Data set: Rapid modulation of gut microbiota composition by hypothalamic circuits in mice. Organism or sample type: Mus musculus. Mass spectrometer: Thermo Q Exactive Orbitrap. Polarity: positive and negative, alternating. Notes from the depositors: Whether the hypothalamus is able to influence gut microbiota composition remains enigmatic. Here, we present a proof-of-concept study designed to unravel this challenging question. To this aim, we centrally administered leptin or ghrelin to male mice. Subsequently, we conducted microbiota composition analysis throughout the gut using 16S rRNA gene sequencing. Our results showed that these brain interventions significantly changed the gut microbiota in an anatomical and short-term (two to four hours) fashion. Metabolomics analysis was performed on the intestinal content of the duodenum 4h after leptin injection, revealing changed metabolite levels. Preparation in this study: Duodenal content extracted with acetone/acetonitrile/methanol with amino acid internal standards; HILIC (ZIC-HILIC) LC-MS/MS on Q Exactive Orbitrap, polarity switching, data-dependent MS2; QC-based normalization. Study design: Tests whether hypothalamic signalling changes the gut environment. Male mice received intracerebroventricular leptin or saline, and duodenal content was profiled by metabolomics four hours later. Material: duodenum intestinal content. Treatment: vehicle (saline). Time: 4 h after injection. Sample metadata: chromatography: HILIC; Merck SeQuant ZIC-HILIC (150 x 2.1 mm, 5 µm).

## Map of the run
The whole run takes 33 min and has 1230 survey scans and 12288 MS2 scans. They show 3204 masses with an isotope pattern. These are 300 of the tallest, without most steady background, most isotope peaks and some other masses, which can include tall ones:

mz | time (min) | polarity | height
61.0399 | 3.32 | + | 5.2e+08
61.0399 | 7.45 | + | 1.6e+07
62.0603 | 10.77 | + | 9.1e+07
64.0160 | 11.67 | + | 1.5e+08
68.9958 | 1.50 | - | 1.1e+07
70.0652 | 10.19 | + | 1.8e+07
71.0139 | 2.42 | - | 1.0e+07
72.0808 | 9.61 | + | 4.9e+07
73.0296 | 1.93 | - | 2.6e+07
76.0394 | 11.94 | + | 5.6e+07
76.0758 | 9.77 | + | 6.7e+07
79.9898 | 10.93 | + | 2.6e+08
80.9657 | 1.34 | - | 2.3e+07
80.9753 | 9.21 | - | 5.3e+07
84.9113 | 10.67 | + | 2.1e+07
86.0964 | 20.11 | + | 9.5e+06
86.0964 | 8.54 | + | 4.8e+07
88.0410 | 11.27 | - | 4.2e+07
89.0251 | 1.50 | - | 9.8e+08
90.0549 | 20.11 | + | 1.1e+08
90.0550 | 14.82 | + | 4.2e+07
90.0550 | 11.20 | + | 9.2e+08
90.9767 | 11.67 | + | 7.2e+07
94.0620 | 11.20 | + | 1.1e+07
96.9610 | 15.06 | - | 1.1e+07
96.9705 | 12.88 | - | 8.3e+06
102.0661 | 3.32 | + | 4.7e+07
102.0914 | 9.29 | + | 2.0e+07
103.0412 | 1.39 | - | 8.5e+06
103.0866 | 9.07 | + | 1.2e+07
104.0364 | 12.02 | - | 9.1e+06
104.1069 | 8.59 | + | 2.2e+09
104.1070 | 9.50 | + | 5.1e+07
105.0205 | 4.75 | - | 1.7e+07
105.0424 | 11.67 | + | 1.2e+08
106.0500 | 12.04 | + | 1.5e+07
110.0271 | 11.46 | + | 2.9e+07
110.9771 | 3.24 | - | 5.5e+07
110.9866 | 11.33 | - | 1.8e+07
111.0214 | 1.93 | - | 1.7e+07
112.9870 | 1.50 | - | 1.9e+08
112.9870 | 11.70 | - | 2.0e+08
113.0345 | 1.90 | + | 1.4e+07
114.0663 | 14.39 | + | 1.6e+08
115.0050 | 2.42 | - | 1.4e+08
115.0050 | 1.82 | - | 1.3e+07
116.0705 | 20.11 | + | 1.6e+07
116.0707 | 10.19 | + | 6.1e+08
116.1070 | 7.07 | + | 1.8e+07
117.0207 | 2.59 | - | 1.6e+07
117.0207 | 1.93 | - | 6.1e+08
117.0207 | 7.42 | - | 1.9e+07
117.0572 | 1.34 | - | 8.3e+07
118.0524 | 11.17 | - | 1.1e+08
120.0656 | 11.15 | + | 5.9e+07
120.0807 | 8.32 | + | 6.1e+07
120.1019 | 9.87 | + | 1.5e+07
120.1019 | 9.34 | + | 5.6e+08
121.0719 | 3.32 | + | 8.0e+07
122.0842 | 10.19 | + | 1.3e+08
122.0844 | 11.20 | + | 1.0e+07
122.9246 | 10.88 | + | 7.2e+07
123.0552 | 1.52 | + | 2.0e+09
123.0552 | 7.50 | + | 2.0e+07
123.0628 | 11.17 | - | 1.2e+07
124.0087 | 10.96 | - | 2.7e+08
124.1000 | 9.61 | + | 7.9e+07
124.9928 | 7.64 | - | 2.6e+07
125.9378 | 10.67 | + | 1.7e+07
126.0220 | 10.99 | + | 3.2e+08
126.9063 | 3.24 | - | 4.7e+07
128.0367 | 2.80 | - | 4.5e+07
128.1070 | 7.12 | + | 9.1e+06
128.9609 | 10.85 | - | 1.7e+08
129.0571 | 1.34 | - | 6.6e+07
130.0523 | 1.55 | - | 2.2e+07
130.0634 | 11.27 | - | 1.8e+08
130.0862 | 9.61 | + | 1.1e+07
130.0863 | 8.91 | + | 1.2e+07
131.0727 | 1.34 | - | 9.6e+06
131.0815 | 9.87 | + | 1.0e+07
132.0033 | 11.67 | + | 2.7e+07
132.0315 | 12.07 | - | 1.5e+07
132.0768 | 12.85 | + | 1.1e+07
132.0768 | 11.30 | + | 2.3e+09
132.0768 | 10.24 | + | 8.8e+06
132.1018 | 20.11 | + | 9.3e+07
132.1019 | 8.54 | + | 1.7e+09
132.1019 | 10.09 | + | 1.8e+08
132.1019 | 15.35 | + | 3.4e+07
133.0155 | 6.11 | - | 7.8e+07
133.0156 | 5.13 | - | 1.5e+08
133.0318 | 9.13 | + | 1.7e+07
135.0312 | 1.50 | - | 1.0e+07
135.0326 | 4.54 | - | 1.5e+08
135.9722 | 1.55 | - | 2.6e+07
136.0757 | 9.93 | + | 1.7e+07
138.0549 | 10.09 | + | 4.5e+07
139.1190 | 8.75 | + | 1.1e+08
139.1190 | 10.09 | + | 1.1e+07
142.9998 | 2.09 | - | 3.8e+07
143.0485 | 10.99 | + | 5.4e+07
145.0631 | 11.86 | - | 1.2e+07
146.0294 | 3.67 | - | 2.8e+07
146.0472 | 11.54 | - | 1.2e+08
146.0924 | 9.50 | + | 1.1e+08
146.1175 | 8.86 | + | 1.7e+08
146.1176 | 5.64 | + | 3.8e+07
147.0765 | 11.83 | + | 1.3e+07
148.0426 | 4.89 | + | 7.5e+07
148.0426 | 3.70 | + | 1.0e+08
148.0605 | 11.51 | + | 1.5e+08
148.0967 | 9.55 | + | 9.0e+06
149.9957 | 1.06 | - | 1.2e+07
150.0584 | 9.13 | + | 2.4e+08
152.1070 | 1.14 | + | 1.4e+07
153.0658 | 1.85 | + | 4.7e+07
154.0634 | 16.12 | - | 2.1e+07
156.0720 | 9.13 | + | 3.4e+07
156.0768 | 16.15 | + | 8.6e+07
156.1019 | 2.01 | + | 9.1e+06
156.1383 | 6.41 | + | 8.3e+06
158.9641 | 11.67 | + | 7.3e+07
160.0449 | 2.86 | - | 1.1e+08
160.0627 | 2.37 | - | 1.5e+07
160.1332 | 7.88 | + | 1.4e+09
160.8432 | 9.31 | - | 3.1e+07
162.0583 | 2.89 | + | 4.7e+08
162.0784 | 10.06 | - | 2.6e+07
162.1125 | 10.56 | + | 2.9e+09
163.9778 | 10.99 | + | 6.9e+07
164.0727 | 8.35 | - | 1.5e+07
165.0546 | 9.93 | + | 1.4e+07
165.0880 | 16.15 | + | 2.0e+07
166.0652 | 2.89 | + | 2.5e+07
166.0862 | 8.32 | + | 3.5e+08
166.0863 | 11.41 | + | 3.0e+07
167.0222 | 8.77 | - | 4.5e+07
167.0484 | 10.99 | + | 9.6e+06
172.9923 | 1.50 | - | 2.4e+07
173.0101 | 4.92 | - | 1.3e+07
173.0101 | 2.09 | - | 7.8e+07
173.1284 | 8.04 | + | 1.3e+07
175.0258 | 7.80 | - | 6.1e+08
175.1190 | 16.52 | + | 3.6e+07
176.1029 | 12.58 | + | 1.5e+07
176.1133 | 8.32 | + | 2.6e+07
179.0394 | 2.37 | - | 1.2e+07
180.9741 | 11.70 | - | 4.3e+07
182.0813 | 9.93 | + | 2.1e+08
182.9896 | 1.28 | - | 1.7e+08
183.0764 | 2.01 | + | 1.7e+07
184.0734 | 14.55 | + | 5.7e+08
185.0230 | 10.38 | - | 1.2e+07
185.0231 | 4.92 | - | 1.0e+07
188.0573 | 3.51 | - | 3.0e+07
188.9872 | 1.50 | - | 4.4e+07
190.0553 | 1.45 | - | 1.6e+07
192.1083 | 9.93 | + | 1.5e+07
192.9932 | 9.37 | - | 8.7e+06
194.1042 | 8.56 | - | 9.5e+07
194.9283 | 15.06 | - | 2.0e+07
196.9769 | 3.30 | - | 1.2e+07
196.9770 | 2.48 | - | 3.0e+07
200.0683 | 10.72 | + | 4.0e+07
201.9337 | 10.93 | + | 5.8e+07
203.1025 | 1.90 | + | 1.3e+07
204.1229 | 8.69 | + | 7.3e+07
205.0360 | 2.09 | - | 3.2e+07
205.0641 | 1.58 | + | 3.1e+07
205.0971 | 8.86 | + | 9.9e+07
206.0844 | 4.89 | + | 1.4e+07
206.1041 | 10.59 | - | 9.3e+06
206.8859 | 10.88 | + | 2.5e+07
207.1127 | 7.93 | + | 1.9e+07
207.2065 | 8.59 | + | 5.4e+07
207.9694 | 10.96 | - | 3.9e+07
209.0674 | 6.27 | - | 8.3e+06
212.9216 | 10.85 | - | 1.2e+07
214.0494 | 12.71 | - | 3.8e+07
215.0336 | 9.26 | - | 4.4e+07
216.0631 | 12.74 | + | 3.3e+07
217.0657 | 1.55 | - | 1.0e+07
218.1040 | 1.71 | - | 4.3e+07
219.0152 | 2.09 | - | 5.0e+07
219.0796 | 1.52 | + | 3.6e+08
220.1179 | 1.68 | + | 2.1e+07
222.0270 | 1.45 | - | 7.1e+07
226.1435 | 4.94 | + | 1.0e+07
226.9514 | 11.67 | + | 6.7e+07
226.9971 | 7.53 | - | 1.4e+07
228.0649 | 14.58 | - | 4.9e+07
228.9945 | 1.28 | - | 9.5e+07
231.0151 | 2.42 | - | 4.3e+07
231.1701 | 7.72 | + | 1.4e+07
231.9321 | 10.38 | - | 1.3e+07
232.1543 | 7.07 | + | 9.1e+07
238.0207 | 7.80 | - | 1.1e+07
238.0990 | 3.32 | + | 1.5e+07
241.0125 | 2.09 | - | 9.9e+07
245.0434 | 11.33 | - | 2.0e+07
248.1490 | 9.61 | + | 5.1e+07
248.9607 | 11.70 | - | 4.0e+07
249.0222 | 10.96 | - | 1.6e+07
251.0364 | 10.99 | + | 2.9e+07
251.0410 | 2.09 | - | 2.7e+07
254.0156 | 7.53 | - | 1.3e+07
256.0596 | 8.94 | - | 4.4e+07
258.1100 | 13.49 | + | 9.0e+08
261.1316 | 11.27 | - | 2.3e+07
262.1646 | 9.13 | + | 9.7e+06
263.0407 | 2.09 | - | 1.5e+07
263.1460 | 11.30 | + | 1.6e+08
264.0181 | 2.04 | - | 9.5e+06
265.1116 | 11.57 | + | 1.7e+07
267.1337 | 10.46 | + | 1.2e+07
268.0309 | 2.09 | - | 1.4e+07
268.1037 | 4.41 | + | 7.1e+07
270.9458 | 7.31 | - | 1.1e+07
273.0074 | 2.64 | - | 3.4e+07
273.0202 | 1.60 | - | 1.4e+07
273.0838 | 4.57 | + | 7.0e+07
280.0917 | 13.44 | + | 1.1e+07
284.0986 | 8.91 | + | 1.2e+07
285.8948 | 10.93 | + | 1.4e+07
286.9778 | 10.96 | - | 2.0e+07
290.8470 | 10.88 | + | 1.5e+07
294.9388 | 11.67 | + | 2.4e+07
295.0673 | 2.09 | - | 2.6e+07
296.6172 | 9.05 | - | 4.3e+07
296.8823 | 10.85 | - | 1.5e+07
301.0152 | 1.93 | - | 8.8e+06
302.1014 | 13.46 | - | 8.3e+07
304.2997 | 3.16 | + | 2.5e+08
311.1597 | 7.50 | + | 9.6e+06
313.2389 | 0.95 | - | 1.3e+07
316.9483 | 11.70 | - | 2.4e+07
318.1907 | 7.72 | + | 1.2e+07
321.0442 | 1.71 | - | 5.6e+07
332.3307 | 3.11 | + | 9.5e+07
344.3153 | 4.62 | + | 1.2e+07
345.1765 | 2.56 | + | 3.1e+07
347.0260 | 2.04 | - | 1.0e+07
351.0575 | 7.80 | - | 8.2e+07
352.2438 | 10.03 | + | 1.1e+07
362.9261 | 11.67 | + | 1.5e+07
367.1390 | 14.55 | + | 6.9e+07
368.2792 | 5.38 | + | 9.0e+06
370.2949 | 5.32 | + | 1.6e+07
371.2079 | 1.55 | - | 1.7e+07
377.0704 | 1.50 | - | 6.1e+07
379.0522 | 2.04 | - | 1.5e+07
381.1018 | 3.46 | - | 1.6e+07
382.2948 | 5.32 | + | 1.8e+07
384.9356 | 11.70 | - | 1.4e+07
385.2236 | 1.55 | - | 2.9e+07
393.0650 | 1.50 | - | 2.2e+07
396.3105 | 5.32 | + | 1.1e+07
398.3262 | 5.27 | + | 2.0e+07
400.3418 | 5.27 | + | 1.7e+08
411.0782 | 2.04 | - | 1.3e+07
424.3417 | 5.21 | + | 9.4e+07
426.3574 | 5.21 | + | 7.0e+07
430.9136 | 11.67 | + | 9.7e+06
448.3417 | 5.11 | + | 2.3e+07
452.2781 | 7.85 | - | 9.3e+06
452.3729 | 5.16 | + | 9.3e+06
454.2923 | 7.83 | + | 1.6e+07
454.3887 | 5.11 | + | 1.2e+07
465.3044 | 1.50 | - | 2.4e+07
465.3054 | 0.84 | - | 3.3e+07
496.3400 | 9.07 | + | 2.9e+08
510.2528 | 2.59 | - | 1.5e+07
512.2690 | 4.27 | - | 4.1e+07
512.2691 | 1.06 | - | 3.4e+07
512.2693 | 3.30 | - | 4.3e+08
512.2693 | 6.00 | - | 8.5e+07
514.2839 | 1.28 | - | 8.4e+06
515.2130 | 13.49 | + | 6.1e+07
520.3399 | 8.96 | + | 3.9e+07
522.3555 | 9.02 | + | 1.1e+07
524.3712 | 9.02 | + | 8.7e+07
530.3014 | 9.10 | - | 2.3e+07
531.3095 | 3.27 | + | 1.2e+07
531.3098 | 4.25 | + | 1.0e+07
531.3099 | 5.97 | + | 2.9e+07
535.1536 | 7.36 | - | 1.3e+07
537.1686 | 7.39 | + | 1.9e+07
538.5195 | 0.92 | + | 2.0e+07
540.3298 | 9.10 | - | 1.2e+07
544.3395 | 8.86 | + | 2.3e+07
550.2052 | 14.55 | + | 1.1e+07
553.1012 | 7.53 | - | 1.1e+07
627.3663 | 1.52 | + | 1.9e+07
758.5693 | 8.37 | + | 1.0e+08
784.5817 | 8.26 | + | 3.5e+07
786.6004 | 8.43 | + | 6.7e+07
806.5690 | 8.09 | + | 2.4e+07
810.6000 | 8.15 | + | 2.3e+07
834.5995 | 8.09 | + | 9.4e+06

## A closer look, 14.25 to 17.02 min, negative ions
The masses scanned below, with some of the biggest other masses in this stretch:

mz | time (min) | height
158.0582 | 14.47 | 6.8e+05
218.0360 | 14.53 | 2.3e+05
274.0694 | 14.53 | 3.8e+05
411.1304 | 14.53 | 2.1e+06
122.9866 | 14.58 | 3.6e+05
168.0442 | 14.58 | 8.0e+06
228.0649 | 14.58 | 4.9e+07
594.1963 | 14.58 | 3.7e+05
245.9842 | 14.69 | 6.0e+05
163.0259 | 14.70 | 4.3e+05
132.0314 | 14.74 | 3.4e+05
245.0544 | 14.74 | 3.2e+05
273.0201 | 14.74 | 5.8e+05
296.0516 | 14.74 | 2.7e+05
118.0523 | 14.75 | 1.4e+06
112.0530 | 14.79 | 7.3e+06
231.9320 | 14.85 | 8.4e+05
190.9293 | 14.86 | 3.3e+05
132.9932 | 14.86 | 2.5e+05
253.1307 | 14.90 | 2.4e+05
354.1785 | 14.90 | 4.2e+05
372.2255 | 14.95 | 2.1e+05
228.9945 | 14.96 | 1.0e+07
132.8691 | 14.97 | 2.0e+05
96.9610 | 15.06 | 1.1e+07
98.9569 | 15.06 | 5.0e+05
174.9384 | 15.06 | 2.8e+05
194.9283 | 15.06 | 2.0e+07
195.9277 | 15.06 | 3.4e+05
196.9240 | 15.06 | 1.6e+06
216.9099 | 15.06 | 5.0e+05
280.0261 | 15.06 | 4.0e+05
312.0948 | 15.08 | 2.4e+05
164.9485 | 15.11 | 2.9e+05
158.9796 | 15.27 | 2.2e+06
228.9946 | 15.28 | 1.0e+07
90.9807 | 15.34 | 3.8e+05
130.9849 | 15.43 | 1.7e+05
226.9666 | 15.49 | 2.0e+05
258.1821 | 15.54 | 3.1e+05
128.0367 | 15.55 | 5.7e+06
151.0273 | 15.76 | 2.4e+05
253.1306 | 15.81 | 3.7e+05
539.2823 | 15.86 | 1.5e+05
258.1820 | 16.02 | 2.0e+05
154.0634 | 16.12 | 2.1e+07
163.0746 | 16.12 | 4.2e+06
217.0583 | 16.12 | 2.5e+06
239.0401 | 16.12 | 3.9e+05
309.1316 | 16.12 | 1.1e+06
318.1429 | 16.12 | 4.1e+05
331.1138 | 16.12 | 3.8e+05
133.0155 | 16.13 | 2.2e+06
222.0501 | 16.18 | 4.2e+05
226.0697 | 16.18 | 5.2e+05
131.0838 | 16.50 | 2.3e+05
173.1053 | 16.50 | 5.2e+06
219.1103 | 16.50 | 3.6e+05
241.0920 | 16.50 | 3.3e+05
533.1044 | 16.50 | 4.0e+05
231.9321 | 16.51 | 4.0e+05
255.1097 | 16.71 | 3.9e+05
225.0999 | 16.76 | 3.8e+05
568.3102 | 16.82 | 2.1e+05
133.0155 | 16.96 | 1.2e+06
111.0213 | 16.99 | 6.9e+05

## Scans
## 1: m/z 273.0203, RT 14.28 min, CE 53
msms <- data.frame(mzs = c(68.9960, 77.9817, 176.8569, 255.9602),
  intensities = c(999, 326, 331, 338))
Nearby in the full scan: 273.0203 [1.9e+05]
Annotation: Reads as inorganic or metal-containing ion.

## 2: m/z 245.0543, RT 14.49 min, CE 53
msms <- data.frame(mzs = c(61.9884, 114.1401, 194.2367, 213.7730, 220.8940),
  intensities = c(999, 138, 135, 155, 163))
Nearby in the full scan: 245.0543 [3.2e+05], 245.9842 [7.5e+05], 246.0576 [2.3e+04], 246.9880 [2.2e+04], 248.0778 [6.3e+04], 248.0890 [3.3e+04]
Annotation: Tentative formulas, best first: C5H14N2O7P- 0.13. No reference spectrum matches.

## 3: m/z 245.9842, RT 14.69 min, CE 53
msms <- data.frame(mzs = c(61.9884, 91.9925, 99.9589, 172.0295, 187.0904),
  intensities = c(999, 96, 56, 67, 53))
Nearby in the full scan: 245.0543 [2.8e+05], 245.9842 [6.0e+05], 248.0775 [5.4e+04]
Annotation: Tentative formulas, best first: C4H9NO7PS- 0.33. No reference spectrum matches.

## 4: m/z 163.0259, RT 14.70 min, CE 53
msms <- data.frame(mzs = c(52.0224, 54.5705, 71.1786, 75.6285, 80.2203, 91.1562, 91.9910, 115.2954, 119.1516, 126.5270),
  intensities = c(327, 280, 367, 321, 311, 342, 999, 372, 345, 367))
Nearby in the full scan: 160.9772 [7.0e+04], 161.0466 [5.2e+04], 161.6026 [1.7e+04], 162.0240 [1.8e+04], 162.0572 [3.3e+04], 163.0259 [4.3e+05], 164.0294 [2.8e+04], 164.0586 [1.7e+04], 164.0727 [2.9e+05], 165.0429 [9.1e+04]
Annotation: Ion formula probably C6H3N4O2-. Some main peaks are unassigned, so the spectrum may be mixed.

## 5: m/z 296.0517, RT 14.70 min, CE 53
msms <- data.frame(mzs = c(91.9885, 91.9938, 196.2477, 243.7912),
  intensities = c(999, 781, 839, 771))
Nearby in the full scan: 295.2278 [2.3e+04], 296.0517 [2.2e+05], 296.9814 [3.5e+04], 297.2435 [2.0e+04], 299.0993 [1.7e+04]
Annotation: Ion formula probably C7H16NNaO8P-. This ion alone may not settle the call. Some main peaks are unassigned, so the spectrum may be mixed.

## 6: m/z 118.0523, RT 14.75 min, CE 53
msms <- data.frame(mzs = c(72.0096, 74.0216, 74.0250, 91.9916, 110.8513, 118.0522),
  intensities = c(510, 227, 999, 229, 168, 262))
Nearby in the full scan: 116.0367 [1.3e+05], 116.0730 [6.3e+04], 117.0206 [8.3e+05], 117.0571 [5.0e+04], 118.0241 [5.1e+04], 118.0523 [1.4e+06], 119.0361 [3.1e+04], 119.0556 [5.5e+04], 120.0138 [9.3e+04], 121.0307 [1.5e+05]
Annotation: Precursor loses C2H6O to 72.0096. By mass alone: 74.0250 C2H4NO2-, 72.0096 C2H2NO2-. Commonly read as 74.0250 (glycinate), though other structures fit. No confident formula. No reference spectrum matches.

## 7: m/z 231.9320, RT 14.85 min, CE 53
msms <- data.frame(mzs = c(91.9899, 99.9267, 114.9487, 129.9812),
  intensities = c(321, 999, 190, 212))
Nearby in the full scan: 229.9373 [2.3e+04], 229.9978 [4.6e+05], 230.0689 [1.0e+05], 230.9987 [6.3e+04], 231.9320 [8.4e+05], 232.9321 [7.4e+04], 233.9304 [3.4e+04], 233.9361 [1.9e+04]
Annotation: Reads as inorganic or metal-containing ion.

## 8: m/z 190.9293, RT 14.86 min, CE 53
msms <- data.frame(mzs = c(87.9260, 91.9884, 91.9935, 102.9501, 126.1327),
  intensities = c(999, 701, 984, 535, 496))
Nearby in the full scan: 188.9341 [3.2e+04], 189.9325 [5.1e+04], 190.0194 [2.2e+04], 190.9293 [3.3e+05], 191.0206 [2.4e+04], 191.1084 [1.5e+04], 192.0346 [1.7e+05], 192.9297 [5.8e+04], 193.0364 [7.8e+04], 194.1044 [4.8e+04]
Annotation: Reads as inorganic or metal-containing ion. A better scan would help confirm this.

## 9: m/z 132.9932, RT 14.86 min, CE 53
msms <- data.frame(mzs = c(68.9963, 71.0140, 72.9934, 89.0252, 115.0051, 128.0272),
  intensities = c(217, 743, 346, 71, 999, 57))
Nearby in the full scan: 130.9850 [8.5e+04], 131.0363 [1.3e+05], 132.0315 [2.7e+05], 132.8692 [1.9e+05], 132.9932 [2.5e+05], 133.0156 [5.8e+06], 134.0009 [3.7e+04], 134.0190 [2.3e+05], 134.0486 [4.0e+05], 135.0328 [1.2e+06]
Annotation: By mass alone: 71.0140 C3H3O2-. No confident formula. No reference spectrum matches. The spectrum may be mixed.

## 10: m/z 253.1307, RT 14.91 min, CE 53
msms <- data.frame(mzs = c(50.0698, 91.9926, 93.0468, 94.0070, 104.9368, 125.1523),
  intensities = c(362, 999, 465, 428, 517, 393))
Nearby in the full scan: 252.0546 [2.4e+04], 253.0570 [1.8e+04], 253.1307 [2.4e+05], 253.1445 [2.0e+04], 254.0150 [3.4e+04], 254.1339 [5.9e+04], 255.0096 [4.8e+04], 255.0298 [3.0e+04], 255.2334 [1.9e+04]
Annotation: Ion formula probably C11H17N4O3-. A better scan would help confirm this. Some main peaks are unassigned, so the spectrum may be mixed.

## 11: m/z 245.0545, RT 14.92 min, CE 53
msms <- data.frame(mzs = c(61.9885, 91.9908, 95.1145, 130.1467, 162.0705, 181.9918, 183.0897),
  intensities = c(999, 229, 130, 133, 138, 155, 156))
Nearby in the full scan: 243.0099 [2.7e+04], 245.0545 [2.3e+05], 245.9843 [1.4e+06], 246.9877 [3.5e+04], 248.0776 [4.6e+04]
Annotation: Tentative formulas, best first: C5H14N2O7P- 0.33. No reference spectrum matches.

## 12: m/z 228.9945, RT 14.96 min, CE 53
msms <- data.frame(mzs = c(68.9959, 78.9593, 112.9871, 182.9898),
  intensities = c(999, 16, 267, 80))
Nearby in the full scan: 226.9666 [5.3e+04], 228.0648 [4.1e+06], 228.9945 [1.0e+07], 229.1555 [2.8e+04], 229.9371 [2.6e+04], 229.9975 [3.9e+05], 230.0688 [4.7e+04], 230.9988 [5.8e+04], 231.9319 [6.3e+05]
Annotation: Ion formula probably C4H3F6O4-.
Peaks:
m/z 68.9959 CF3- (loss of C3H3F3O4)
m/z 182.9898 C3HF6O2- (loss of CH2O2)

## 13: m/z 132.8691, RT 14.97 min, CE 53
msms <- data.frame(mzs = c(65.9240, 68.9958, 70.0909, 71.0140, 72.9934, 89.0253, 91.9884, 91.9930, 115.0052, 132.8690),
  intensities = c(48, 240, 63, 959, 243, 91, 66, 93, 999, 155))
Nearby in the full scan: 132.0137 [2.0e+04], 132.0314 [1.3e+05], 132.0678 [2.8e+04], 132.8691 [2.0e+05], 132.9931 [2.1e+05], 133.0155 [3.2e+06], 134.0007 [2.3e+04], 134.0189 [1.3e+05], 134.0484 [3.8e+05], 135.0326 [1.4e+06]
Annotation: No confident formula. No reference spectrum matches. The spectrum may be mixed.

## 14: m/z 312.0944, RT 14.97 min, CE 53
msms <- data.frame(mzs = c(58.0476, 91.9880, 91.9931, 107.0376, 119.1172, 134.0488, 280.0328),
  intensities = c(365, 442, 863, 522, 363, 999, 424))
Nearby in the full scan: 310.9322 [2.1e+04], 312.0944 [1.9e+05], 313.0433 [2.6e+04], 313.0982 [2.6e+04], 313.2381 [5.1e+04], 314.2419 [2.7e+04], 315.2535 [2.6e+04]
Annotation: Tentatively Adenosine, Nc1ncnc2c1ncn2C1OC(CO)C(O)C1O (C10H13N5O4, [M+HCOO]-). Some main peaks are unassigned, so the spectrum may be mixed.

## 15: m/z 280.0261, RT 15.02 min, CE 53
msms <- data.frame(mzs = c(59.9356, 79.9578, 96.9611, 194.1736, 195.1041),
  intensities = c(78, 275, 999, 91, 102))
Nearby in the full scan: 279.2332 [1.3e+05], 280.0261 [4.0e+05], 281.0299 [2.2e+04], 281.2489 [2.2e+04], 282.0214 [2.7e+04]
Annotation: Reads as inorganic or metal-containing ion.

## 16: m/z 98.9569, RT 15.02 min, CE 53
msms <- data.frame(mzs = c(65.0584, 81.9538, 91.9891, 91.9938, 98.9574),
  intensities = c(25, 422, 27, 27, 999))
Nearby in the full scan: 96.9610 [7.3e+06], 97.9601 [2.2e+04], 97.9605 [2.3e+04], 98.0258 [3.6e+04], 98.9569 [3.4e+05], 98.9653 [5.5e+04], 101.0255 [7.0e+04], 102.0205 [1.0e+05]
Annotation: Reads as inorganic or metal-containing ion. A better scan would help confirm this.

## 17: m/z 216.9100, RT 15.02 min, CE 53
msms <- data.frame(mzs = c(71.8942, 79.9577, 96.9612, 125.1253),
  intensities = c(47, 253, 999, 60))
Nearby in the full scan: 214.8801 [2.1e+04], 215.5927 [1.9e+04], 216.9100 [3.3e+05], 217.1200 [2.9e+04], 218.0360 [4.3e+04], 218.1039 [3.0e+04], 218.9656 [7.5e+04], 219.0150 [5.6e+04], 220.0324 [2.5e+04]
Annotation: Reads as inorganic or metal-containing ion.

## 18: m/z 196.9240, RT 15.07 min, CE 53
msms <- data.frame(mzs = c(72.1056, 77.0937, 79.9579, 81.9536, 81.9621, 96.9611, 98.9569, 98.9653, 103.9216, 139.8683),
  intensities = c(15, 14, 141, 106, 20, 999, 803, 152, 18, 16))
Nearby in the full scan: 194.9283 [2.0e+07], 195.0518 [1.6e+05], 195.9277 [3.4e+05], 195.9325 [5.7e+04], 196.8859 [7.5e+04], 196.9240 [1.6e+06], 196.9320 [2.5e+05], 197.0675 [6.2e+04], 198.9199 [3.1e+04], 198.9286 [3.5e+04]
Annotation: Reads as inorganic or metal-containing ion.

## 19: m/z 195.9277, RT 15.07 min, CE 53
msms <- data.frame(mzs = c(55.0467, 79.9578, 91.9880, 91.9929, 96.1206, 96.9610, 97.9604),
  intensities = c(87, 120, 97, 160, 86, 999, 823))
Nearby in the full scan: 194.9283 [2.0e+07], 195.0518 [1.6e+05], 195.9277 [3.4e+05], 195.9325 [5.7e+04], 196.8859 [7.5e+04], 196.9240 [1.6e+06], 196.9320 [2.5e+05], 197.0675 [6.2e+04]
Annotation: Reads as inorganic or metal-containing ion.

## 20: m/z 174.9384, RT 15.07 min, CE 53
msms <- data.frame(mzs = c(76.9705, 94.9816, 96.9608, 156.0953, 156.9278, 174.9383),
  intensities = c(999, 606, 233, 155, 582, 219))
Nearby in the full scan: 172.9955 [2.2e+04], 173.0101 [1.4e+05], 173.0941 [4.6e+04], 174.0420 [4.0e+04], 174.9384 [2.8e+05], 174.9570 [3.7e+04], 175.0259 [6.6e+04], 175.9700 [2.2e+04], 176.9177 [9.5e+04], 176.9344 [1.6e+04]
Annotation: Reads as inorganic or metal-containing ion.

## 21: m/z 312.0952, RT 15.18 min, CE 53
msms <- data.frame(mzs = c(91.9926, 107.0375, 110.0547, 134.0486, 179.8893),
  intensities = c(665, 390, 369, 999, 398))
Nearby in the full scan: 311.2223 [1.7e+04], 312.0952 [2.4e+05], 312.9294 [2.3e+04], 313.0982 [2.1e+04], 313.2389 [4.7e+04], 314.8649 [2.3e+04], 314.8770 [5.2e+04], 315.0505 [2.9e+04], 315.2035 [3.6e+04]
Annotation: Ion formula probably C11H14N5O6-. Some main peaks are unassigned, so the spectrum may be mixed.

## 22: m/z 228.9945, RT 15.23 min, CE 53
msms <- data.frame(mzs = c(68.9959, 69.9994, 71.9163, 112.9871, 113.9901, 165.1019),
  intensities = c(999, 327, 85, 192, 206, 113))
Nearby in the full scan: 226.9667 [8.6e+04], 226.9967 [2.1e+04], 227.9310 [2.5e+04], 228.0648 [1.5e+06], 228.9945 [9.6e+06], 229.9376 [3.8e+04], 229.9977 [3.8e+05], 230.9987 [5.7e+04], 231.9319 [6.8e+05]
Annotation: The ion is C4H3F6O4-. A better scan would help confirm this.
Peaks:
m/z 68.9959 CF3- (loss of C3H3F3O4)

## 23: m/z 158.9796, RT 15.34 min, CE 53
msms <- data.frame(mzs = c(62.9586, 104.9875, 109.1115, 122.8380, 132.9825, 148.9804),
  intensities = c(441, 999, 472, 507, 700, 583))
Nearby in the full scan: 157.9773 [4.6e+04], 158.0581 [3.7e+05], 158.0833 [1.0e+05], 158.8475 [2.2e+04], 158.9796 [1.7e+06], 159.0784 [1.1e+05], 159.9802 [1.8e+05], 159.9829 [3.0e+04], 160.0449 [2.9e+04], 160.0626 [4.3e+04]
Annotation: Reads as inorganic or metal-containing ion.

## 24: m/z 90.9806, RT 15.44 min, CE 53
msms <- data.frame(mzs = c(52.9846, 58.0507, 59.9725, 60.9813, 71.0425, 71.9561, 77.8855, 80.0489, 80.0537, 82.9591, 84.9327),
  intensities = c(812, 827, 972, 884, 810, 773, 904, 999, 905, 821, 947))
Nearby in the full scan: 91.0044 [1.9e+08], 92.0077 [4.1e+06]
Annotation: Reads as inorganic or metal-containing ion. The spectrum may be mixed.

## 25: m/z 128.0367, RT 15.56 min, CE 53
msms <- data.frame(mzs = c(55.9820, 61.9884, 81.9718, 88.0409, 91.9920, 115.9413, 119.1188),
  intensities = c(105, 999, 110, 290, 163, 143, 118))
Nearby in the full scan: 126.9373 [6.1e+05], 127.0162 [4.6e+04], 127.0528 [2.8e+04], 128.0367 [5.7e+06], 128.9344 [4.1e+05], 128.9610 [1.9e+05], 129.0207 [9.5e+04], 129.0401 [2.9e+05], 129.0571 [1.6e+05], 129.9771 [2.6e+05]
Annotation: By mass alone: 88.0409 C3H6NO2-. No confident formula. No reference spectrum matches.

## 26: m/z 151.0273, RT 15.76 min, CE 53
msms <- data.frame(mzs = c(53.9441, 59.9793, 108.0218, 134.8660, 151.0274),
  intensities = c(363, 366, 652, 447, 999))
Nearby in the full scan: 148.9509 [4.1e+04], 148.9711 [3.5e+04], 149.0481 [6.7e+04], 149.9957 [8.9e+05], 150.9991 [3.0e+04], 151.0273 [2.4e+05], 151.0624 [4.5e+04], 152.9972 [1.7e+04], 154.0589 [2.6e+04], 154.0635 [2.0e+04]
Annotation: Reads as inorganic or metal-containing ion.

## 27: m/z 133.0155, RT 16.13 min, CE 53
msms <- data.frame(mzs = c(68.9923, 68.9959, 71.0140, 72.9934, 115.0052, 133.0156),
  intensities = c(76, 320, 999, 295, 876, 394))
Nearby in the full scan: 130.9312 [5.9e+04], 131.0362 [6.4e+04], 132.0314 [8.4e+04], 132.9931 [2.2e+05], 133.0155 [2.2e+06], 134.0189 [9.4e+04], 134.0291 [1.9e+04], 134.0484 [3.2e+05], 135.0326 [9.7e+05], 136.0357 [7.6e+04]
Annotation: Ion formula probably C5HN4O-. A better scan would help confirm this.

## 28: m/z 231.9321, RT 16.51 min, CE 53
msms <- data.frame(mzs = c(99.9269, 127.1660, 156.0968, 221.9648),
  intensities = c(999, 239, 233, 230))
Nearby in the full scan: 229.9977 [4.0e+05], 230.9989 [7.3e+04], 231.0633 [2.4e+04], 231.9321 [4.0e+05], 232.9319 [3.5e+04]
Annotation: Reads as inorganic or metal-containing ion.

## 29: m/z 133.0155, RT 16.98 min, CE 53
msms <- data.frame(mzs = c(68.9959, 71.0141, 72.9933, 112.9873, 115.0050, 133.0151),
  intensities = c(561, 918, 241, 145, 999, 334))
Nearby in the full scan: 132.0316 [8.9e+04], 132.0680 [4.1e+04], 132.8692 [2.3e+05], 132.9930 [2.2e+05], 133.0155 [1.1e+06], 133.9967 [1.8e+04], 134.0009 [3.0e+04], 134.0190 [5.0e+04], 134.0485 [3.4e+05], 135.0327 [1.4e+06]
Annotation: Ion formula probably C5HN4O-. A better scan would help confirm this. Some main peaks are unassigned, so the spectrum may be mixed.

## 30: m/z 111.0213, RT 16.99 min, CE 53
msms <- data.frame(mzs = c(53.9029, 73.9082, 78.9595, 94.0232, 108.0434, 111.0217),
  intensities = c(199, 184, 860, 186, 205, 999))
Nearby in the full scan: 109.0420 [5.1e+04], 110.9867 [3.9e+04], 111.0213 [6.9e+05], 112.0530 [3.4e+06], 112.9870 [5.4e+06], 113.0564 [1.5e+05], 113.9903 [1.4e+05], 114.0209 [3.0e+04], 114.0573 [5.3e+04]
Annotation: Reads as inorganic or metal-containing ion.

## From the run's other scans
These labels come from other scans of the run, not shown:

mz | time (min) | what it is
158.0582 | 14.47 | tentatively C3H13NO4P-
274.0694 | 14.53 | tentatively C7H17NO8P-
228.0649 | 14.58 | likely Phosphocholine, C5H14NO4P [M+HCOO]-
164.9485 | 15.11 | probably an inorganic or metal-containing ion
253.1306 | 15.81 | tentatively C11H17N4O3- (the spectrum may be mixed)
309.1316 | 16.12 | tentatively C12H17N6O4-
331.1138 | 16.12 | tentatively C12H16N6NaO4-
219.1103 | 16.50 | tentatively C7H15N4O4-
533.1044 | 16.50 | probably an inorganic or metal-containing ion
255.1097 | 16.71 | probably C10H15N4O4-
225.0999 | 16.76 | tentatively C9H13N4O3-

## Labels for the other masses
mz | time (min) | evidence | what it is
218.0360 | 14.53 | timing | probably [M+Cl]- of the molecule that gives 228.0649 (likely Phosphocholine)
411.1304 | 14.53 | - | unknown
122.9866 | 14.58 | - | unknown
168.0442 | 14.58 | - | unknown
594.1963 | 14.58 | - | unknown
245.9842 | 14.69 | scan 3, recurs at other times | unknown (perhaps background, or a peak's tail)
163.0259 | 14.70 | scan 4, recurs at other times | tentatively C6H3N4O2- (the spectrum may be mixed) (perhaps background, or a peak's tail)
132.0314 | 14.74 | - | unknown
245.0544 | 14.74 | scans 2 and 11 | unknown
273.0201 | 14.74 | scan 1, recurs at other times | probably an inorganic or metal-containing ion (perhaps background, or a peak's tail)
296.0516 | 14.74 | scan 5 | tentatively C7H16NNaO8P- (the spectrum may be mixed)
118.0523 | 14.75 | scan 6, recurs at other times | unknown (perhaps background, or a peak's tail)
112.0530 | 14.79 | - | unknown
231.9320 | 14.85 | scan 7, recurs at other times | probably an inorganic or metal-containing ion (perhaps background, or a peak's tail)
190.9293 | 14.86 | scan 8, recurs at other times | probably an inorganic or metal-containing ion (perhaps background, or a peak's tail)
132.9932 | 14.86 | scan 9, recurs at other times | unknown (perhaps background, or a peak's tail)
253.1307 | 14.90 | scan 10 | tentatively C11H17N4O3- (the spectrum may be mixed)
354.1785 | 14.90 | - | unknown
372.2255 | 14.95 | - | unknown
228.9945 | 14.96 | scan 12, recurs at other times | tentatively C4H3F6O4- (perhaps background, or a peak's tail)
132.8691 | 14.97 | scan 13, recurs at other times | unknown (perhaps background, or a peak's tail)
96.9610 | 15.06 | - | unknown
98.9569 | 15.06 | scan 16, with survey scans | probably an isotope peak of 96.9610
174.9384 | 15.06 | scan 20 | probably an inorganic or metal-containing ion
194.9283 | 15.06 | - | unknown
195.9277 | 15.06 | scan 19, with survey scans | probably an isotope peak of 194.9283
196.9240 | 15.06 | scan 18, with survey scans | probably an isotope peak of 194.9283
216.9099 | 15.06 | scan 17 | probably an inorganic or metal-containing ion
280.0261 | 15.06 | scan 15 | probably an inorganic or metal-containing ion
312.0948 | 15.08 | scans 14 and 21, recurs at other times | tentatively Adenosine, C10H13N5O4 [M+HCOO]- (the spectrum may be mixed) (perhaps background, or a peak's tail)
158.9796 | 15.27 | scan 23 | probably an inorganic or metal-containing ion
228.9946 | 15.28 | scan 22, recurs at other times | probably C4H3F6O4- (perhaps background, or a peak's tail)
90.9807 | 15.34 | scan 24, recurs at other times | probably an inorganic or metal-containing ion (perhaps background, or a peak's tail)
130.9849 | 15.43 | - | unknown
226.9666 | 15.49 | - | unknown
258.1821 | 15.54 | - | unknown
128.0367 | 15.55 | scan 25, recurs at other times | unknown (perhaps background, or a peak's tail)
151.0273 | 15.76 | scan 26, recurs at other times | probably an inorganic or metal-containing ion (perhaps background, or a peak's tail)
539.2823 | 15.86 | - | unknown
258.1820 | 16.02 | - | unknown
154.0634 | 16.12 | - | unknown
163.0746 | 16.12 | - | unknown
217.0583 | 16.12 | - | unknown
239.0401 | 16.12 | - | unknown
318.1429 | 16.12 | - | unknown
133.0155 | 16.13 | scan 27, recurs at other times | tentatively C5HN4O- (perhaps background, or a peak's tail)
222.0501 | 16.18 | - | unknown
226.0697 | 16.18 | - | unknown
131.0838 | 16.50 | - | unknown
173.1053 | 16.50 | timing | probably [M-H]- of the molecule that gives 219.1103 (tentatively C6H14N4O2)
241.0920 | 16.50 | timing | probably [M-H+HCOONa]- of the molecule that gives 219.1103 (tentatively C6H14N4O2)
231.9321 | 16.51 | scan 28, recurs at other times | probably an inorganic or metal-containing ion (perhaps background, or a peak's tail)
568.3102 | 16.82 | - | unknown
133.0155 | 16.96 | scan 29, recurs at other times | tentatively C5HN4O- (the spectrum may be mixed) (perhaps background, or a peak's tail)
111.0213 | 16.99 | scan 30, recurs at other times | probably an inorganic or metal-containing ion (perhaps background, or a peak's tail)

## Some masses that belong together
- At 14.58 min, 2 masses probably come from one molecule, likely Phosphocholine (C5H14NO4P): 228.0649 [M+HCOO]- and 218.0360 [M+Cl]-.
- At 16.50 min, 3 masses probably come from one molecule, C6H14N4O2: 219.1103 [M+HCOO]-, 173.1053 [M-H]- and 241.0920 [M-H+HCOONa]-.